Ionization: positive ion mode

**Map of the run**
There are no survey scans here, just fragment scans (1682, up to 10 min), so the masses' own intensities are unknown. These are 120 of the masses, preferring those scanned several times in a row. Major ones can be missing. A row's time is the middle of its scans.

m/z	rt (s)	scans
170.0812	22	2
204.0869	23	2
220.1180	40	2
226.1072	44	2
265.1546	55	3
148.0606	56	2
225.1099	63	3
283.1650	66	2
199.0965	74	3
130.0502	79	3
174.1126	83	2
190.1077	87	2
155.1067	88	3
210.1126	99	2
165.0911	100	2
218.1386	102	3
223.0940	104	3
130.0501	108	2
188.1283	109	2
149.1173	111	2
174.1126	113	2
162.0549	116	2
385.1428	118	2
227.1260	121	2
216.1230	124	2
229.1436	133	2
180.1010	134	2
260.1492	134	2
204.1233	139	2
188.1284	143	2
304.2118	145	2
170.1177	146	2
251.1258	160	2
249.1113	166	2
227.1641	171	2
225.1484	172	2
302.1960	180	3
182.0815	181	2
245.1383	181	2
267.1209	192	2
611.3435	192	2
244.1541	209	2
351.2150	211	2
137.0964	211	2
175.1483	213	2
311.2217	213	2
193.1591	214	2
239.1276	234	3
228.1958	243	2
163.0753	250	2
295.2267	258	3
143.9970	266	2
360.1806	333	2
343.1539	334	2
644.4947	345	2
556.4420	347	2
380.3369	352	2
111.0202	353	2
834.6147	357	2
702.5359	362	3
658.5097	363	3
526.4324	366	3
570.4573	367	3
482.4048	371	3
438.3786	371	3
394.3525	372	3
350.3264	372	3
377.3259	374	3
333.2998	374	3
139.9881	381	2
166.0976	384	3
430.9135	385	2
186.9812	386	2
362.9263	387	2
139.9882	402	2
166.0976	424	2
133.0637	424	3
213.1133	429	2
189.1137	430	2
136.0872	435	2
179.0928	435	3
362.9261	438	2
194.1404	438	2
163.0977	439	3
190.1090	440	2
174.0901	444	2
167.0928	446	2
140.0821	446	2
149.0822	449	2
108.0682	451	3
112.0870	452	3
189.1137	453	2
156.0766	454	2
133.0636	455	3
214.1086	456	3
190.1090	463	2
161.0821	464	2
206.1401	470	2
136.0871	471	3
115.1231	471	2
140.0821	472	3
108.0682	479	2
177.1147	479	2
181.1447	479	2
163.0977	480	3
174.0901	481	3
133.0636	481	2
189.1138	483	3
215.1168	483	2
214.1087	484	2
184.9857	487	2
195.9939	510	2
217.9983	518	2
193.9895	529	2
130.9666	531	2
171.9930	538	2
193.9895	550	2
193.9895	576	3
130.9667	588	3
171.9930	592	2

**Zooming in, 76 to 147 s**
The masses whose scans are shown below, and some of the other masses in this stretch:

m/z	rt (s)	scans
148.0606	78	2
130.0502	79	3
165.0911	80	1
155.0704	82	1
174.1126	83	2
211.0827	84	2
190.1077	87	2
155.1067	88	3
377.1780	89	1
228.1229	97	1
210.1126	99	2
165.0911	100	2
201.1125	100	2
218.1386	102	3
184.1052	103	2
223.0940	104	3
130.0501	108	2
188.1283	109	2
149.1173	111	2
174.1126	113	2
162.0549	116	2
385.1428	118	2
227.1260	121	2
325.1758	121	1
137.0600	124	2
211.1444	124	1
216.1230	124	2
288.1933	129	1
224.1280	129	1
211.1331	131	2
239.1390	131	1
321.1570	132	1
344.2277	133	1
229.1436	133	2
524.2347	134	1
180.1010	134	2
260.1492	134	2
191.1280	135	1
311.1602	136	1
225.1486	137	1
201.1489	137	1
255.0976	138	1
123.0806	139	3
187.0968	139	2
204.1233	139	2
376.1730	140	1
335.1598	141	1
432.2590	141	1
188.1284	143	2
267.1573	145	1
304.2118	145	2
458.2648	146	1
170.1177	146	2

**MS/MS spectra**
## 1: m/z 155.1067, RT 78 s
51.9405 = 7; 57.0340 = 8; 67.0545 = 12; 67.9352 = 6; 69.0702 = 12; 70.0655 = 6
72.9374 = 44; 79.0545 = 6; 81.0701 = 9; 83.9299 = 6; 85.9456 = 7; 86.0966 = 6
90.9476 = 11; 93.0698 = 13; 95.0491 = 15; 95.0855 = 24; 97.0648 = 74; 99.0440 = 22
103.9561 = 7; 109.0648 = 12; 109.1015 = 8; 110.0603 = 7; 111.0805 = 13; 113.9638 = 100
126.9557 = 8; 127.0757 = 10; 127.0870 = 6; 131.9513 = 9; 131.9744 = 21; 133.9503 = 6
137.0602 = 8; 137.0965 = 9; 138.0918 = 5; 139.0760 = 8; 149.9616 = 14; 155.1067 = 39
Ion C9H15O2+, likely [M+H]+ of C9H14O2; structure open. Estimated probability 0.97.
Peaks: 155.1067 = precursor | 139.0760 = C8H11O2+ (loss of CH4) | 137.0965 = C9H13O+ (loss of H2O) | 127.0757 = C7H11O2+ (loss of C2H4) | 111.0805 = C7H11O+ (loss of C2H4O) | 109.1015 = C8H13+ (loss of CH2O2) | 109.0648 = C7H9O+ (loss of C2H6O) | 99.0440 = C5H7O2+ (loss of C4H8) | 97.0648 = C6H9O+ (loss of C3H6O) | 95.0855 = C7H11+ (loss of C2H4O2) | 95.0491 = C6H7O+ (loss of C3H8O) | 93.0698 = C7H9+ (loss of C2H6O2) | 81.0701 = C6H9+ (loss of C3H6O2) | 79.0545 = C6H7+ (loss of C3H8O2) | 69.0702 = C5H9+ (loss of C4H6O2) | 67.0545 = C5H7+ (loss of C4H8O2) | 57.0340 = C3H5O+ (loss of C6H10O)

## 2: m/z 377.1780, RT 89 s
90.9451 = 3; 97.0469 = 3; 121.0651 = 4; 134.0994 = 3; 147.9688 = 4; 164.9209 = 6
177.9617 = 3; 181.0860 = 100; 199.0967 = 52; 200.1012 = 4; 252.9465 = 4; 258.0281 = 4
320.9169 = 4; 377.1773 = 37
Formula candidates: C15H30NaO9+ 0.13; C21H29O4S+ 0.12.

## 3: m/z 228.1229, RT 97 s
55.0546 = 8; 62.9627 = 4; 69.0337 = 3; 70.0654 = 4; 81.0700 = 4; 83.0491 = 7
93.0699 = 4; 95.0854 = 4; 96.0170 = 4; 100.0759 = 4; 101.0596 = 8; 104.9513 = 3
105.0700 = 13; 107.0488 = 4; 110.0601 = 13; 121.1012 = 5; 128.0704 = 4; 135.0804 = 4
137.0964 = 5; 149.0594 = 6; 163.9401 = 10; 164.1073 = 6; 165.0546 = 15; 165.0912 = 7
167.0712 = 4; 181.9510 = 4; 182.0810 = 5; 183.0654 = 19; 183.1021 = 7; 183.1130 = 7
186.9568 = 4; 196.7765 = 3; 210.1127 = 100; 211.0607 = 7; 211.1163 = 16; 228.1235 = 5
Ion formula C11H18NO4+; adduct and structure open. A better scan would help confirm this. Estimated probability 0.97.
Peaks: 228.1235 = precursor | 210.1127 = C11H16NO3+ (loss of H2O) | 183.1021 = C10H15O3+ (loss of CH3NO) | 183.0654 = C9H11O4+ (loss of C2H7N) | 182.0810 = C9H12NO3+ (loss of C2H6O) | 165.0912 = C10H13O2+ (loss of CH5NO2) | 165.0546 = C9H9O3+ | 164.1073 = C10H14NO+ (loss of CH2O2 + H2O) | 149.0594 = C9H9O2+ | 137.0964 = C9H13O+ (loss of C2H5NO3) | 128.0704 = C6H10NO2+ | 121.1012 = C9H13+ | 110.0601 = C6H8NO+ | 105.0700 = C8H9+ | 101.0596 = C5H9O2+ | 100.0759 = C5H10NO+ | 95.0854 = C7H11+ | 83.0491 = C5H7O+ | 70.0654 = C4H8N+ | 55.0546 = C4H7+

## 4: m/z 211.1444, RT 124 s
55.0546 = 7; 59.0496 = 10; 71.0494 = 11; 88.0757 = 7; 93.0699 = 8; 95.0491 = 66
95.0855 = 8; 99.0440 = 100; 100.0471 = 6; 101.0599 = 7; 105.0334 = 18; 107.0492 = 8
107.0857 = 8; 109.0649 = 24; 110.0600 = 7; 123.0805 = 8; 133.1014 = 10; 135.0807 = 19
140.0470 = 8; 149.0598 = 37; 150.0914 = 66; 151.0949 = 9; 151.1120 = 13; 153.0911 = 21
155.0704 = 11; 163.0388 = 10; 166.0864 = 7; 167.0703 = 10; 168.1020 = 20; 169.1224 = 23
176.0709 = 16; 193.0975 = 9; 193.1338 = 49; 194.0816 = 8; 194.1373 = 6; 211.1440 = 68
Ion formula C11H19N2O2+; adduct and structure open. Estimated probability 1.00.
Peaks: 211.1440 = precursor | 193.1338 = C11H17N2O+ (loss of H2O) | 169.1224 = C10H17O2+ (loss of CH2N2) | 168.1020 = C9H14NO2+ (loss of C2H5N) | 166.0864 = C9H12NO2+ (loss of C2H7N) | 153.0911 = C9H13O2+ (loss of C2H6N2) | 151.1120 = C10H15O+ (loss of CH4N2O) | 150.0914 = C9H12NO+ (loss of C2H7NO) | 135.0807 = C9H11O+ (loss of C2H8N2O) | 133.1014 = C10H13+ (loss of CH6N2O2) | 123.0805 = C8H11O+ (loss of C3H8N2O) | 110.0600 = C6H8NO+ | 109.0649 = C7H9O+ | 107.0857 = C8H11+ | 107.0492 = C7H7O+ | 105.0334 = C7H5O+ | 101.0599 = C5H9O2+ | 99.0440 = C5H7O2+ | 95.0855 = C7H11+ | 95.0491 = C6H7O+ | 93.0699 = C7H9+ | 88.0757 = C4H10NO+ | 71.0494 = C4H7O+ | 59.0496 = C3H7O+ | 55.0546 = C4H7+

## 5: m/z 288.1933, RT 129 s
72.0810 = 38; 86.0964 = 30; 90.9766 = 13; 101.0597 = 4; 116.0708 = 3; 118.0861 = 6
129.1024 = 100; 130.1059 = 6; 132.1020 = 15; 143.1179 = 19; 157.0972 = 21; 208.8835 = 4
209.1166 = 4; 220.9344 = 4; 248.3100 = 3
Ion C13H26N3O4+, likely [M+H]+ of C13H25N3O4; structure open. Estimated probability 0.98. Likely class: Carboxylic acids and derivatives.
Peaks: 157.0972 = C7H13N2O2+ | 143.1179 = C7H15N2O+ | 132.1020 = C6H14NO2+ | 129.1024 = C6H13N2O+ | 118.0861 = C5H12NO2+ | 101.0597 = C5H9O2+ | 86.0964 = C5H12N+ | 72.0810 = C4H10N+
Ranked candidates for C13H25N3O4 [M+H]+: Gly-Val-Leu, CC(C)CC(NC(=O)C(NC(=O)CN)C(C)C)C(=O)O 32% | Gly-Val-Ile, CCC(C)C(NC(=O)C(NC(=O)CN)C(C)C)C(=O)O 7% | not listed 61%

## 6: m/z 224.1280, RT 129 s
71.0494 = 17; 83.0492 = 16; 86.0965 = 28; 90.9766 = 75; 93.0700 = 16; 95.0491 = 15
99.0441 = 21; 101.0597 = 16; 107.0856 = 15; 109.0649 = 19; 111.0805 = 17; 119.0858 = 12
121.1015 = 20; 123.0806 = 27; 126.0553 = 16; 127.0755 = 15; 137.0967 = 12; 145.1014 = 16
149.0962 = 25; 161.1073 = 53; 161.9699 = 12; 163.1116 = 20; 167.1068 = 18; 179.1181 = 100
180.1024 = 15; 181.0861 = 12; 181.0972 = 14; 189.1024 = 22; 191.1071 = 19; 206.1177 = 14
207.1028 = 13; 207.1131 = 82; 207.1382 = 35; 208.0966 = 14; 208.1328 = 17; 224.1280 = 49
Ion formula probably C12H18NO3+. Estimated probability 0.73.
Peaks: 224.1280 = precursor | 208.0966 = C11H14NO3+ (loss of CH4) | 206.1177 = C12H16NO2+ (loss of H2O) | 181.0861 = C10H13O3+ (loss of C2H5N) | 180.1024 = C10H14NO2+ (loss of C2H4O) | 167.1068 = C10H15O2+ (loss of C2H3NO) | 163.1116 = C11H15O+ (loss of CH3NO2) | 149.0962 = C10H13O+ (loss of C2H5NO2) | 145.1014 = C11H13+ (loss of CH5NO3) | 137.0967 = C9H13O+ (loss of C3H5NO2) | 127.0755 = C7H11O2+ (loss of C5H7NO) | 123.0806 = C8H11O+ | 121.1015 = C9H13+ | 119.0858 = C9H11+ | 111.0805 = C7H11O+ | 109.0649 = C7H9O+ | 107.0856 = C8H11+ | 101.0597 = C5H9O2+ | 99.0441 = C5H7O2+ | 95.0491 = C6H7O+ | 93.0700 = C7H9+ | 83.0492 = C5H7O+ | 71.0494 = C4H7O+

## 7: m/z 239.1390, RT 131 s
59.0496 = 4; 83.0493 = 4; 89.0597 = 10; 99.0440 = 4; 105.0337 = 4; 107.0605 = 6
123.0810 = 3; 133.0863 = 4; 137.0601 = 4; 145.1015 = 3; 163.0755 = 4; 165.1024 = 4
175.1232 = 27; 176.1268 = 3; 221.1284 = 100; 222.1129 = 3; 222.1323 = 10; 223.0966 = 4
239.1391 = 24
Ion C12H19N2O3+, likely [M+H]+ of C12H18N2O3; structure open. Estimated probability 0.93.
Peaks: 239.1391 = precursor | 221.1284 = C12H17N2O2+ (loss of H2O) | 175.1232 = C11H15N2+ (loss of CH2O2 + H2O) | 163.0755 = C10H11O2+ (loss of C2H8N2O) | 107.0605 = C6H7N2+ | 83.0493 = C5H7O+

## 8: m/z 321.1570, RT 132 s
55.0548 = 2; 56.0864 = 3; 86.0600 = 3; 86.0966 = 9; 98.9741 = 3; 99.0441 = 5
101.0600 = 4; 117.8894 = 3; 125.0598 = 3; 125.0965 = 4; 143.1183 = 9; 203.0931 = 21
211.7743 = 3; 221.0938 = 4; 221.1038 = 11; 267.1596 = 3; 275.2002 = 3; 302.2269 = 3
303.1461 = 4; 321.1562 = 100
Mass differences fit H2O to 303.1461. By mass alone: 143.1183 C7H15N2O+, 125.0965 C8H13O+, 125.0598 C7H9O2+, 101.0600 C5H9O2+, 99.0441 C5H7O2+, 86.0966 C5H12N+, 86.0600 C4H8NO+, 55.0548 C4H7+.

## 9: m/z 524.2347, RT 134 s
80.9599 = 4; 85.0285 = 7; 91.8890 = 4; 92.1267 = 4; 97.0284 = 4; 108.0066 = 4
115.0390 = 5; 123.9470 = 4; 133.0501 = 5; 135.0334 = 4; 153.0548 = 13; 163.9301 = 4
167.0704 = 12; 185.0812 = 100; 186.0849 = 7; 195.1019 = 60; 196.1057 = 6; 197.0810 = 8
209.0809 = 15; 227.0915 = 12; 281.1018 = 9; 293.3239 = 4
Ion C22H38NO13+, likely [M+NH4]+ of C22H34O13; structure open. Estimated probability 0.97. Likely class: Organooxygen compounds.
Peaks: 281.1018 = C14H17O6+ | 227.0915 = C11H15O5+ | 209.0809 = C11H13O4+ | 197.0810 = C10H13O4+ | 195.1019 = C11H15O3+ | 185.0812 = C9H13O4+ | 167.0704 = C9H11O3+ | 153.0548 = C8H9O3+ | 133.0501 = C5H9O4+ | 115.0390 = C5H7O3+ | 97.0284 = C5H5O2+ | 85.0285 = C4H5O2+

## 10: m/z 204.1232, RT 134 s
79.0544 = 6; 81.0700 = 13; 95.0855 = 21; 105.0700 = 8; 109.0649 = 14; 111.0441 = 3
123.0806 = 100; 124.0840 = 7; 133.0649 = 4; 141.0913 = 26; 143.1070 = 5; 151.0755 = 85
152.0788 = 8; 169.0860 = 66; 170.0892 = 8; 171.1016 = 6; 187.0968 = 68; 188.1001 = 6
Ion formula C9H18NO4+; adduct and structure open. Estimated probability 1.00.
Peaks: 187.0968 = C9H15O4+ (loss of NH3) | 169.0860 = C9H13O3+ (loss of H2O + NH3) | 151.0755 = C9H11O2+ (loss of 2 H2O + NH3) | 143.1070 = C8H15O2+ (loss of CH3NO2) | 141.0913 = C8H13O2+ (loss of CH5NO2) | 133.0649 = C9H9O+ | 123.0806 = C8H11O+ | 109.0649 = C7H9O+ | 105.0700 = C8H9+ | 95.0855 = C7H11+ | 81.0700 = C6H9+ | 79.0544 = C6H7+

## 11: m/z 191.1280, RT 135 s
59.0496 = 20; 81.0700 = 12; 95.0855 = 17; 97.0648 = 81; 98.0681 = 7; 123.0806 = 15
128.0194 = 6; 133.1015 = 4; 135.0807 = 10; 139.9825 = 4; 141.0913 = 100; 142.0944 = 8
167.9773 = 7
Ion C9H19O4+, likely [M+H]+ of C9H18O4; structure open. Estimated probability 0.95.
Peaks: 141.0913 = C8H13O2+ | 123.0806 = C8H11O+ | 97.0648 = C6H9O+ | 95.0855 = C7H11+ | 81.0700 = C6H9+ | 59.0496 = C3H7O+
Ranked candidates for C9H18O4 [M+H]+: 2-(methoxymethyl)-4,6-dimethyloxane-3,5-diol, COCC1OC(C)C(O)C(C)C1O 4% | methyl (6S)-6,8-dihydroxyoctanoate, COC(=O)CCCCC(O)CCO 4% | 2-(methoxymethyl)-5,6-dimethyloxane-3,4-diol, COCC1OC(C)C(C)C(O)C1O 4% | not listed 88%

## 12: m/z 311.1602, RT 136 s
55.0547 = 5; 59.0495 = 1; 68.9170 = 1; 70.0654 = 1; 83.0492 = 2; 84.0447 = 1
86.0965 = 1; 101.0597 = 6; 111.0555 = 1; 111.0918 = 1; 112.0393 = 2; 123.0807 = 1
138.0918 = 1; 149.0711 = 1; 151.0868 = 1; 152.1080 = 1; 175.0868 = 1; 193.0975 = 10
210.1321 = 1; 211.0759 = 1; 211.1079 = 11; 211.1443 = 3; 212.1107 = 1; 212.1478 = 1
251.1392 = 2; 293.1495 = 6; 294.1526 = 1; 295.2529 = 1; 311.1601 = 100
Ion formula probably C15H23N2O5+. Estimated probability 0.68.
Peaks: 311.1601 = precursor | 293.1495 = C15H21N2O4+ (loss of H2O) | 251.1392 = C13H19N2O3+ (loss of C2H4O2) | 211.1443 = C11H19N2O2+ | 211.1079 = C10H15N2O3+ | 211.0759 = C14H11O2+ | 193.0975 = C10H13N2O2+ | 175.0868 = C10H11N2O+ | 152.1080 = C9H14NO+ | 151.0868 = C8H11N2O+ | 149.0711 = C8H9N2O+ | 138.0918 = C8H12NO+ | 123.0807 = C8H11O+ | 112.0393 = C5H6NO2+ | 111.0918 = C6H11N2+ | 111.0555 = C5H7N2O+ | 101.0597 = C5H9O2+ | 86.0965 = C5H12N+ | 84.0447 = C4H6NO+ | 83.0492 = C5H7O+ | 70.0654 = C4H8N+ | 59.0495 = C3H7O+ | 55.0547 = C4H7+
Ranked candidates for C15H22N2O5 [M+H]+: 5-[[3-(4-carboxybutoxy)-2-pyridinyl]amino]pentanoic acid, O=C(O)CCCCNc1ncccc1OCCCCC(=O)O 31% | O=C(O)CCCCN(CCCCC(=O)O)c1ncccc1O (in silico) 3% | not listed 66%

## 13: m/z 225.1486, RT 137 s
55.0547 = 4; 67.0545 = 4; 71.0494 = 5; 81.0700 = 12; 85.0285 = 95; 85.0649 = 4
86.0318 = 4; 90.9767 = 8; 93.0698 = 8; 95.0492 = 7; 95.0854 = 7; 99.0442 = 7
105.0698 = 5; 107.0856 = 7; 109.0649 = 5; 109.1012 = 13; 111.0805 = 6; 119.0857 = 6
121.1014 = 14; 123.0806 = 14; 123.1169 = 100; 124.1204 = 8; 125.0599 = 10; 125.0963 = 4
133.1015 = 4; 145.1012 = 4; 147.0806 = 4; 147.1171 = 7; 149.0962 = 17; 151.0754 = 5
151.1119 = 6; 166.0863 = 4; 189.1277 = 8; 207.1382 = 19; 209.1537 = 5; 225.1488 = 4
Ion formula C13H21O3+; adduct and structure open. Estimated probability 1.00.
Peaks: 225.1488 = precursor | 207.1382 = C13H19O2+ (loss of H2O) | 189.1277 = C13H17O+ (loss of 2 H2O) | 151.1119 = C10H15O+ (loss of C3H6O2) | 151.0754 = C9H11O2+ (loss of C4H10O) | 149.0962 = C10H13O+ (loss of C3H8O2) | 147.1171 = C11H15+ (loss of C2H6O3) | 145.1012 = C11H13+ | 133.1015 = C10H13+ (loss of C3H8O3) | 125.0599 = C7H9O2+ | 123.1169 = C9H15+ | 123.0806 = C8H11O+ | 121.1014 = C9H13+ | 119.0857 = C9H11+ | 111.0805 = C7H11O+ | 109.1012 = C8H13+ | 109.0649 = C7H9O+ | 107.0856 = C8H11+ | 105.0698 = C8H9+ | 99.0442 = C5H7O2+ | 95.0854 = C7H11+ | 95.0492 = C6H7O+ | 93.0698 = C7H9+ | 85.0649 = C5H9O+ | 85.0285 = C4H5O2+ | 81.0700 = C6H9+ | 71.0494 = C4H7O+

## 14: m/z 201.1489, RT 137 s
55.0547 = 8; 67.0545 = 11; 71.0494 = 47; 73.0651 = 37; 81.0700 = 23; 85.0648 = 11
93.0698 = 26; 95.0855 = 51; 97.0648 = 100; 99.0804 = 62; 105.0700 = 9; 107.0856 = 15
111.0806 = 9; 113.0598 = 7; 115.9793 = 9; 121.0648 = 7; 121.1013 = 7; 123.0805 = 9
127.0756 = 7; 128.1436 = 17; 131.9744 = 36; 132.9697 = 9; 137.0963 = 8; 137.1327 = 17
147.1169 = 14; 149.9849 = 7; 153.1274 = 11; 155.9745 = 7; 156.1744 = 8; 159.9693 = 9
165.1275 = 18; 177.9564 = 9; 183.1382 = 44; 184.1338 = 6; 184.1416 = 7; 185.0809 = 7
Ion formula C11H21O3+; adduct and structure open. Estimated probability 1.00.
Peaks: 183.1382 = C11H19O2+ (loss of H2O) | 165.1275 = C11H17O+ (loss of 2 H2O) | 153.1274 = C10H17O+ (loss of CH4O2) | 147.1169 = C11H15+ (loss of 3 H2O) | 137.1327 = C10H17+ (loss of CH2O2 + H2O) | 137.0963 = C9H13O+ | 127.0756 = C7H11O2+ (loss of C4H10O) | 123.0805 = C8H11O+ | 121.1013 = C9H13+ | 121.0648 = C8H9O+ | 113.0598 = C6H9O2+ (loss of C5H12O) | 111.0806 = C7H11O+ (loss of C4H10O2) | 107.0856 = C8H11+ | 105.0700 = C8H9+ | 99.0804 = C6H11O+ | 97.0648 = C6H9O+ | 95.0855 = C7H11+ | 93.0698 = C7H9+ | 85.0648 = C5H9O+ | 81.0700 = C6H9+ | 73.0651 = C4H9O+ | 71.0494 = C4H7O+ | 67.0545 = C5H7+ | 55.0547 = C4H7+

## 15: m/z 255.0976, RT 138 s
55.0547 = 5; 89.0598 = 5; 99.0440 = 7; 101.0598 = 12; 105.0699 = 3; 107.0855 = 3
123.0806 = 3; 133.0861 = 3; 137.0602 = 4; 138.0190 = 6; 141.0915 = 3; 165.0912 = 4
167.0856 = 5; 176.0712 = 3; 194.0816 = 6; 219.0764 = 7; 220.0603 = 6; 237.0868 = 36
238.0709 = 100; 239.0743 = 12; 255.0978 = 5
Ion formula C11H15N2O5+; adduct and structure open. Estimated probability 1.00.
Peaks: 255.0978 = precursor | 238.0709 = C11H12NO5+ (loss of NH3) | 237.0868 = C11H13N2O4+ (loss of H2O) | 220.0603 = C11H10NO4+ (loss of H2O + NH3) | 219.0764 = C11H11N2O3+ (loss of 2 H2O) | 194.0816 = C10H12NO3+ (loss of CH3NO2) | 165.0912 = C10H13O2+ (loss of CH2N2O3) | 138.0190 = C6H4NO3+ | 101.0598 = C5H9O2+ | 99.0440 = C5H7O2+ | 89.0598 = C4H9O2+ | 55.0547 = C4H7+

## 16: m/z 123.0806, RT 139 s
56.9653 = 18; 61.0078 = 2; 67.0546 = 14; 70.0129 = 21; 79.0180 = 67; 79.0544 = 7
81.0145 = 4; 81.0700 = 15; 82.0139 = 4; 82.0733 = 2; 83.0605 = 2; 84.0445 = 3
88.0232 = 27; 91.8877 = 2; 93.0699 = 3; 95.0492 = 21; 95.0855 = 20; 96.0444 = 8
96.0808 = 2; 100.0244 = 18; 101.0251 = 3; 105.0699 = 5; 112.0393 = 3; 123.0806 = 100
Ion C8H11O+, likely [M+H]+ of C8H10O; structure open. Estimated probability 0.96.
Peaks: 123.0806 = precursor | 105.0699 = C8H9+ (loss of H2O) | 95.0855 = C7H11+ (loss of CO) | 95.0492 = C6H7O+ (loss of C2H4) | 93.0699 = C7H9+ (loss of CH2O) | 81.0700 = C6H9+ (loss of C2H2O) | 79.0544 = C6H7+ (loss of C2H4O) | 79.0180 = C5H3O+ (loss of C3H8) | 67.0546 = C5H7+ (loss of C3H4O)

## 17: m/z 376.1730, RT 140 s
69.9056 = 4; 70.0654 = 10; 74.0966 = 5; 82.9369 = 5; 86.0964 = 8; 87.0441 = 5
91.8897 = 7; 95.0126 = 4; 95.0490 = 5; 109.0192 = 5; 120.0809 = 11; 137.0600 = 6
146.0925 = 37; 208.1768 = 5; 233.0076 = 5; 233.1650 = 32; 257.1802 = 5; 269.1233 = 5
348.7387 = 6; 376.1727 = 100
Ion formula C18H27NNaO6+; adduct and structure open. Another ion of the same compound would help confirm this.

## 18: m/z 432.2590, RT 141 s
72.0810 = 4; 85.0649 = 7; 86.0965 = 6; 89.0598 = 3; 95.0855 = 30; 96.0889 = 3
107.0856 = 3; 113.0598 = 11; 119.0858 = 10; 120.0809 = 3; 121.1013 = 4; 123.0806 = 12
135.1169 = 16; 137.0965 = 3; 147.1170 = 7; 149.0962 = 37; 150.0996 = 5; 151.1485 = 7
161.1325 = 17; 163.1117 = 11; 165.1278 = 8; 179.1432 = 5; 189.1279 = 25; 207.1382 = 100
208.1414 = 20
Ion C21H38NO8+, likely [M+NH4]+ of C21H34O8; structure open. Estimated probability 0.93.
Peaks: 207.1382 = C13H19O2+ | 189.1279 = C13H17O+ | 179.1432 = C12H19O+ | 165.1278 = C11H17O+ | 163.1117 = C11H15O+ | 161.1325 = C12H17+ | 151.1485 = C11H19+ | 149.0962 = C10H13O+ | 147.1170 = C11H15+ | 135.1169 = C10H15+ | 123.0806 = C8H11O+ | 119.0858 = C9H11+ | 113.0598 = C6H9O2+ | 95.0855 = C7H11+ | 85.0649 = C5H9O+

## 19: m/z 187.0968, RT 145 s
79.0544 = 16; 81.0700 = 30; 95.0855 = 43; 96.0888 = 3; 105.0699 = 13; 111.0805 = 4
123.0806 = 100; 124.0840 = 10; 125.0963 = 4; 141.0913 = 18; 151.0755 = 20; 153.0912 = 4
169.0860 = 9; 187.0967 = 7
Ion formula C9H15O4+; adduct and structure open. Estimated probability 1.00.
Peaks: 187.0967 = precursor | 169.0860 = C9H13O3+ (loss of H2O) | 151.0755 = C9H11O2+ (loss of 2 H2O) | 141.0913 = C8H13O2+ (loss of CH2O2) | 123.0806 = C8H11O+ (loss of CH2O2 + H2O) | 105.0699 = C8H9+ | 95.0855 = C7H11+ (loss of C2H4O4) | 81.0700 = C6H9+ | 79.0544 = C6H7+

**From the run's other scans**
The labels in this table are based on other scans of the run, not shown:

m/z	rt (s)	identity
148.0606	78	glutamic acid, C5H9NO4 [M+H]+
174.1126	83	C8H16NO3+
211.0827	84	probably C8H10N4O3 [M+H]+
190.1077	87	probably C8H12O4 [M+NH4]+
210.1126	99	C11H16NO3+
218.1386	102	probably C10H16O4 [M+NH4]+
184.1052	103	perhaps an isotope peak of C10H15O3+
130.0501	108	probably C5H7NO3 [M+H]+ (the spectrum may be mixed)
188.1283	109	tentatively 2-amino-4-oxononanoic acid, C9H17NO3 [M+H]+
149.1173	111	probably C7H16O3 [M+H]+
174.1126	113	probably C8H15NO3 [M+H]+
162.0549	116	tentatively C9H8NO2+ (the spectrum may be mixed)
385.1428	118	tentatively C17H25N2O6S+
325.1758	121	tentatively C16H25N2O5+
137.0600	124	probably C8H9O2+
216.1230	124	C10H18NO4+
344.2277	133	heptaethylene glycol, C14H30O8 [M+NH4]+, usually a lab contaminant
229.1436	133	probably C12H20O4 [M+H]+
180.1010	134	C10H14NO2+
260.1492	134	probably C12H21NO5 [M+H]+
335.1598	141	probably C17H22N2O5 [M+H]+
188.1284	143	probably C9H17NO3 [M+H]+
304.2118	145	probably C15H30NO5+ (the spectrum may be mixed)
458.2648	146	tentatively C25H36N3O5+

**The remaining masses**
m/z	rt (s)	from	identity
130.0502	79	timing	probably [M+H-H2O]+ of the molecule that gives 148.0606 (glutamic acid)
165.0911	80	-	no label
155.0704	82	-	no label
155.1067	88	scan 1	probably C9H14O2 [M+H]+
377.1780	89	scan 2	no label
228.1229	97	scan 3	probably C11H18NO4+
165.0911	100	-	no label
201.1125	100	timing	probably [M+H]+ of the molecule that gives 218.1386 (C10H16O4)
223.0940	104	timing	probably [M+Na]+ of the molecule that gives 218.1386 (C10H16O4)
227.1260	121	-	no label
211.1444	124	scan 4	C11H19N2O2+
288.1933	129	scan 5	probably C13H25N3O4 [M+H]+
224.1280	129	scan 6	tentatively C12H18NO3+
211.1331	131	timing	probably [M+H-H2O]+ of the molecule that gives 229.1436 (C12H20O4)
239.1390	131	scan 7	probably C12H18N2O3 [M+H]+
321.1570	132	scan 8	no label
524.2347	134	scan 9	probably C22H34O13 [M+NH4]+
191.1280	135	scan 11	probably C9H18O4 [M+H]+
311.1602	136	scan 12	tentatively C15H23N2O5+
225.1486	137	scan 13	C13H21O3+
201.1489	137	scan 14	C11H21O3+
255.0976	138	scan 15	C11H15N2O5+
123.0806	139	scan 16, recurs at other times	probably C8H10O [M+H]+ (perhaps background, or a peak's tail)
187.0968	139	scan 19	C9H15O4+
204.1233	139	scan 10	C9H18NO4+
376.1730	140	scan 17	probably C18H27NNaO6+
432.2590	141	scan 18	probably C21H34O8 [M+NH4]+
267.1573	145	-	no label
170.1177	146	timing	probably [M+H-H2O]+ of the molecule that gives 188.1284 (C9H17NO3)

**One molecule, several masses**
- At 78 s, 2 masses probably come from one molecule, glutamic acid (C5H9NO4): 148.0606 [M+H]+ and 130.0502 [M+H-H2O]+.
- At 102 s, 3 masses probably come from one molecule, C10H16O4: 218.1386 [M+NH4]+, 201.1125 [M+H]+ and 223.0940 [M+Na]+.
- At 133 s, 2 masses probably come from one molecule, C12H20O4: 229.1436 [M+H]+ and 211.1331 [M+H-H2O]+.
- At 143 s, 2 masses probably come from one molecule, C9H17NO3: 188.1284 [M+H]+ and 170.1177 [M+H-H2O]+.